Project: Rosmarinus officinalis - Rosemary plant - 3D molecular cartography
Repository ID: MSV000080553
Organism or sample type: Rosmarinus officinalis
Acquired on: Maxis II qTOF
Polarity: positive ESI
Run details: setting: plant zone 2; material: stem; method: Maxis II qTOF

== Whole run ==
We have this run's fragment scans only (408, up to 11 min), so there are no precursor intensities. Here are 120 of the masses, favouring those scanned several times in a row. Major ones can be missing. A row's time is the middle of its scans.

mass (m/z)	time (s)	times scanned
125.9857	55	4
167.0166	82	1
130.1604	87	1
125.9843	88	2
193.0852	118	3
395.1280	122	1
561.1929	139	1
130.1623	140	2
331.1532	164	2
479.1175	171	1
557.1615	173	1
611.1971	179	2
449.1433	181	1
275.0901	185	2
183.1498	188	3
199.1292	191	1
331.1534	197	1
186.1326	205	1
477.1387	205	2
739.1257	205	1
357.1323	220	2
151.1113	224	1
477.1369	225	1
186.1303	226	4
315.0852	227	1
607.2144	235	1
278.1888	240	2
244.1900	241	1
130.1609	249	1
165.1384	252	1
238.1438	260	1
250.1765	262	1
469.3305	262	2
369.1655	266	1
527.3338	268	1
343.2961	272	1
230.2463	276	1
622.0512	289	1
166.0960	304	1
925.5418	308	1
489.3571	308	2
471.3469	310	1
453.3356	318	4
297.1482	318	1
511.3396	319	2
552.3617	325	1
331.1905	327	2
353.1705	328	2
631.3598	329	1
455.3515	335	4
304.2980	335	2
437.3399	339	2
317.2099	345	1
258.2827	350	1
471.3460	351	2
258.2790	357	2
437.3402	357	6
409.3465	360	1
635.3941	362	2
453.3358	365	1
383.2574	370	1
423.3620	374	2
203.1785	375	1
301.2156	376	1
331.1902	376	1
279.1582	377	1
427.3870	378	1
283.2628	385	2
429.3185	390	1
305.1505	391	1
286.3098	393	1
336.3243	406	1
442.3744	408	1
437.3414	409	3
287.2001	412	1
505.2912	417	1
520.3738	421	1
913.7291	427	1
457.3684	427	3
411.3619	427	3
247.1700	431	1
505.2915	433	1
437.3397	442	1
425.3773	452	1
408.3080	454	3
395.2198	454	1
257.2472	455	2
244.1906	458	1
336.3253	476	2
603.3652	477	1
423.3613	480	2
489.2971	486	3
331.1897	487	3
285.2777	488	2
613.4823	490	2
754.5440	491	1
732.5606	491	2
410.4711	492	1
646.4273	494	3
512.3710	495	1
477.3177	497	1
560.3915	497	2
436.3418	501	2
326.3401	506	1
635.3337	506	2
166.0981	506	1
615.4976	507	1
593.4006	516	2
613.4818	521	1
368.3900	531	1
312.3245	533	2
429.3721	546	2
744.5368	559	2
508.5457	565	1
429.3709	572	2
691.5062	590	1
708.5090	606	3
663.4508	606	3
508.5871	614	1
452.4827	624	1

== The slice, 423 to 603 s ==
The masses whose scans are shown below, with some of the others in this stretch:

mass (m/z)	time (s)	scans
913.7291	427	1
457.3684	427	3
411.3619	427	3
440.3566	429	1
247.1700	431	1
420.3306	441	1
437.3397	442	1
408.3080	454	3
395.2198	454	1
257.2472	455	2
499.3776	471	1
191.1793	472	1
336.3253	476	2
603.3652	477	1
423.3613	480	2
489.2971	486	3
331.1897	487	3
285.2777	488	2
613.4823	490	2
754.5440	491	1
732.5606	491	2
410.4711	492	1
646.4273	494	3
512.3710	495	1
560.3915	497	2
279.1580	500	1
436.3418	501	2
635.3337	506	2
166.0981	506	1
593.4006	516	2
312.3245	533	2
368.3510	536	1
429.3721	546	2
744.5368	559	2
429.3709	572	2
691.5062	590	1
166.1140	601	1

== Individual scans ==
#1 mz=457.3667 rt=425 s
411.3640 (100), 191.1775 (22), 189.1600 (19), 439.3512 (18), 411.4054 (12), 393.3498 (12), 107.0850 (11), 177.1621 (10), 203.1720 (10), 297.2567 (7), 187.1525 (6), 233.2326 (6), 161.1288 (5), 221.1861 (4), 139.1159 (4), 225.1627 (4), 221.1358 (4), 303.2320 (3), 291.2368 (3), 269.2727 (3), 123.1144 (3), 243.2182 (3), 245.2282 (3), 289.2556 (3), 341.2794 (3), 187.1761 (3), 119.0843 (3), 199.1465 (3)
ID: Ion formula C30H49O3+; adduct and structure open. (p = 1.00). Class: Prenol lipids.
Peaks: 411.3640 = C29H47O+ (loss of CH2O2) | 393.3498 = C29H45+ (loss of CH2O2 + H2O) | 297.2567 = C22H33+ | 177.1621 = C13H21+ | 107.0850 = C8H11+
Possible structures for C30H48O3 [M+H]+ (probability): Betulinic Acid, C=C(C)C1CCC2(C(=O)O)CCC3(C)C(CCC4C5(C)CCC(O)C(C)(C)C5CCC43C)C12: 0.07 | Ursolic acid, CC1CCC2(C(=O)O)CCC3(C)C(=CCC4C5(C)CCC(O)C(C)(C)C5CCC43C)C2C1C: 0.05 | Oleanolic acid, CC1(C)CCC2(C(=O)O)CCC3(C)C(=CCC4C5(C)CCC(O)C(C)(C)C5CCC43C)C2C1: 0.03 | CC(C)C1CCC2(C(=O)O)CCC3(C)C(=CCC4C5(C)CCC(O)C(C)(C)C5CCC43C)C12: 0.03 | something else: 0.82

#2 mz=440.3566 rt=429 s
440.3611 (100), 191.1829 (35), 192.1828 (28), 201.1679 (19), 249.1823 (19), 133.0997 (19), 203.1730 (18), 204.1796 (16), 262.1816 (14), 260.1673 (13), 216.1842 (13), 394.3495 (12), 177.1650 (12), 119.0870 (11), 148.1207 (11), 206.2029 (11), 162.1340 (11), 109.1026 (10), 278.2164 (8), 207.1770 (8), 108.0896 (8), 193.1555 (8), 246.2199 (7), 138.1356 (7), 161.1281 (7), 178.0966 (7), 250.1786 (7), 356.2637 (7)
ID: Neutral losses: CH2O2 to 394.3495.

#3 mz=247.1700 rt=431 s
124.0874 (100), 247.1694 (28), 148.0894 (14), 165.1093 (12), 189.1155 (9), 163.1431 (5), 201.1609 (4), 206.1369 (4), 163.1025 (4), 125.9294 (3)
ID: The ion at 124.0874 would be the monomer if this is a proton-bound dimer. Tentative formulas, best first: C16H23O2+, score 0.59.

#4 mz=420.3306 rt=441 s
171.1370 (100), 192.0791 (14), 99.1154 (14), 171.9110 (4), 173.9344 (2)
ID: [M+NH4]+ of C22H42O6; a weak lead is Triethylene glycol bis(2-ethylhexanoate), CCCCC(CC)C(=O)OCCOCCOCCOC(=O)C(CC)CCCC or something close to it. (p = 0.53).
Peaks: 171.1370 = C10H19O2+
Possible structures for C22H42O6 [M+NH4]+ (probability): Triethylene glycol bis(2-ethylhexanoate), CCCCC(CC)C(=O)OCCOCCOCCOC(=O)C(CC)CCCC: 0.37 | something else: 0.63

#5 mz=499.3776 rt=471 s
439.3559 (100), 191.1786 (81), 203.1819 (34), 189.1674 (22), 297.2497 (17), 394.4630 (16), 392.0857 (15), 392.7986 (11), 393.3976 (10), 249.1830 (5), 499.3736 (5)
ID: Ion formula C32H51O4+; adduct and structure open. (p = 0.98).
Peaks: 499.3736 = precursor | 439.3559 = C30H47O2+ (loss of C2H4O2) | 249.1830 = C16H25O2+ | 191.1786 = C14H23+

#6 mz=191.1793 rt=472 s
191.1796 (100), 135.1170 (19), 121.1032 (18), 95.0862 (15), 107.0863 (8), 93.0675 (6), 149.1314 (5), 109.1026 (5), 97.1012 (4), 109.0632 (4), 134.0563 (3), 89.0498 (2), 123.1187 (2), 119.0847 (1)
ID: Ion formula C14H23+; adduct and structure open. (p = 1.00).
Peaks: 191.1796 = precursor | 149.1314 = C11H17+ (loss of C3H6) | 135.1170 = C10H15+ (loss of C4H8) | 107.0863 = C8H11+ (loss of C6H12) | 97.1012 = C7H13+ (loss of C7H10) | 95.0862 = C7H11+ (loss of C7H12)

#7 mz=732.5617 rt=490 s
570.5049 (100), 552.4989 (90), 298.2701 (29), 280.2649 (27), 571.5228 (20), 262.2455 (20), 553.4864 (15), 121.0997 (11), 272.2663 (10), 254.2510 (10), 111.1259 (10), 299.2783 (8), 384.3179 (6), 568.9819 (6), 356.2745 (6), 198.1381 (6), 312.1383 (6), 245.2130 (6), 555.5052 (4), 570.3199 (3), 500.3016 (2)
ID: Likely the lipid HexCer 34:1;O4 (C40H77NO10, [M+H]+). (p = 0.76).
Peaks: 570.5049 = C34H68NO5+ | 553.4864 = C37H63NO2+• | 552.4989 = C34H66NO4+ | 280.2649 = C18H34NO+

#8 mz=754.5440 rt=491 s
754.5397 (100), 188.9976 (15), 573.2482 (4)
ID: Elutes with scan 7, and the two masses fit one molecule, C40H77NO10, as [M+H]+ there and [M+Na]+ here. That would make the ion C40H77NNaO10+.

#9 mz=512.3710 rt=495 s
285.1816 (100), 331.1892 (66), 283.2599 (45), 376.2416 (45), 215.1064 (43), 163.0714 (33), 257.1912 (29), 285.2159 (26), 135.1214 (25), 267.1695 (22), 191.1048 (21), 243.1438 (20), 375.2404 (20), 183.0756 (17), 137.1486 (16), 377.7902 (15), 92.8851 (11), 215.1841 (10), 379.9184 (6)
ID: Best ion formula, uncertain: C32H50NO4+. This scan alone may not settle the call. Some main peaks are unassigned, so the spectrum may be mixed.

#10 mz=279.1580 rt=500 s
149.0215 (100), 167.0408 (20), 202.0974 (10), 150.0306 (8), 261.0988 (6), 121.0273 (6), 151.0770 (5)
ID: Ion formula C16H23O4+; adduct and structure open. This scan alone may not settle the call. Some main peaks are unassigned, so the spectrum may be mixed.

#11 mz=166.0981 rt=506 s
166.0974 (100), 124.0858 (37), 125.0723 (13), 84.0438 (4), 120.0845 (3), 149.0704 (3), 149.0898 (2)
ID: Ion formula C8H12N3O+; adduct and structure open. (p = 0.99).
Peaks: 166.0974 = precursor | 149.0704 = C8H9N2O+ (loss of NH3) | 124.0858 = C6H10N3+ (loss of C2H2O) | 84.0438 = C4H6NO+ (loss of C4H6N2)

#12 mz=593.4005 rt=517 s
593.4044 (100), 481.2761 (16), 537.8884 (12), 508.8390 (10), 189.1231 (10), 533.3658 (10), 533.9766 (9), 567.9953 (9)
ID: [M+Na]+ of C32H58O8; best candidate, uncertain: tris(2-ethylhexyl) 2-acetyloxypropane-1,2,3-tricarboxylate, CCCCC(CC)COC(=O)CC(CC(=O)OCC(CC)CCCC)(OC(C)=O)C(=O)OCC(CC)CCCC.

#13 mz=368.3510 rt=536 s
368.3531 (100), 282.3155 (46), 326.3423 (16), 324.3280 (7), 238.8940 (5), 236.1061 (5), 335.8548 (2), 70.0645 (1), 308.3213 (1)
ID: Ion formula C23H46NO2+; adduct and structure open. (p = 0.99).
Peaks: 368.3531 = precursor | 326.3423 = C21H44NO+ (loss of C2H2O) | 282.3155 = C19H40N+ (loss of C4H6O2)

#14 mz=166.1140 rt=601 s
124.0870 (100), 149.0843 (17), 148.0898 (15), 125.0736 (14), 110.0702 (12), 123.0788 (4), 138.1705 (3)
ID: Best ion formula, uncertain: C6H14N4Na+. What was isolated is the M+1 isotope of that ion. (p = 0.63)

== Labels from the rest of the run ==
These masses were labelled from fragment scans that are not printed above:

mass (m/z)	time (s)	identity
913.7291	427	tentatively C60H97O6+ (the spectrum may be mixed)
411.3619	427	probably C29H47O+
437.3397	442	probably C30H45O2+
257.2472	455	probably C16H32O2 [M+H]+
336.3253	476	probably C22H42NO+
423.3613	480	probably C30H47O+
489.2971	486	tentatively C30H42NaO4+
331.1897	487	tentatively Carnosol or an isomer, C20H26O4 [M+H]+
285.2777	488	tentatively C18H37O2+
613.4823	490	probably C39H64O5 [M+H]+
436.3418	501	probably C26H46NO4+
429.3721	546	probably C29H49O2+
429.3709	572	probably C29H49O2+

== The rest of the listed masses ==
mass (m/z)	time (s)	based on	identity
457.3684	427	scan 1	C30H49O3+
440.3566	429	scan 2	unlabelled
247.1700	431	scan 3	unlabelled
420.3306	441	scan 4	tentatively Triethylene glycol bis(2-ethylhexanoate) or an isomer, C22H42O6 [M+NH4]+, usually a lab contaminant
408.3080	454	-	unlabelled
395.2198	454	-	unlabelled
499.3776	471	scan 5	C32H51O4+
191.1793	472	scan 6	C14H23+
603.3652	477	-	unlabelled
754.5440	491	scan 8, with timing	probably [M+Na]+ of the molecule that gives 732.5606 (likely HexCer 34:1;O4)
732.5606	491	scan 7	likely HexCer 34:1;O4, C40H77NO10 [M+H]+
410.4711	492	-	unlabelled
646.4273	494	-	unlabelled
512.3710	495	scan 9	tentatively C32H50NO4+ (the spectrum may be mixed)
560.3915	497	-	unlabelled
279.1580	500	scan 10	probably C16H23O4+ (the spectrum may be mixed)
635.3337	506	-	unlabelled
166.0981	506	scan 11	C8H12N3O+
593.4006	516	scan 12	tentatively tris(2-ethylhexyl) 2-acetyloxypropane-1,2,3-tricarboxylate, C32H58O8 [M+Na]+, usually a lab contaminant
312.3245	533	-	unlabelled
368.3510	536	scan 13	C23H46NO2+
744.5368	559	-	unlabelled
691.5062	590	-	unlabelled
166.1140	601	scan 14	perhaps an isotope peak of C6H14N4Na+

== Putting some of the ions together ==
- At 491 s, 2 masses probably come from one molecule, likely HexCer 34:1;O4 (C40H77NO10): 732.5606 [M+H]+ and 754.5440 [M+Na]+.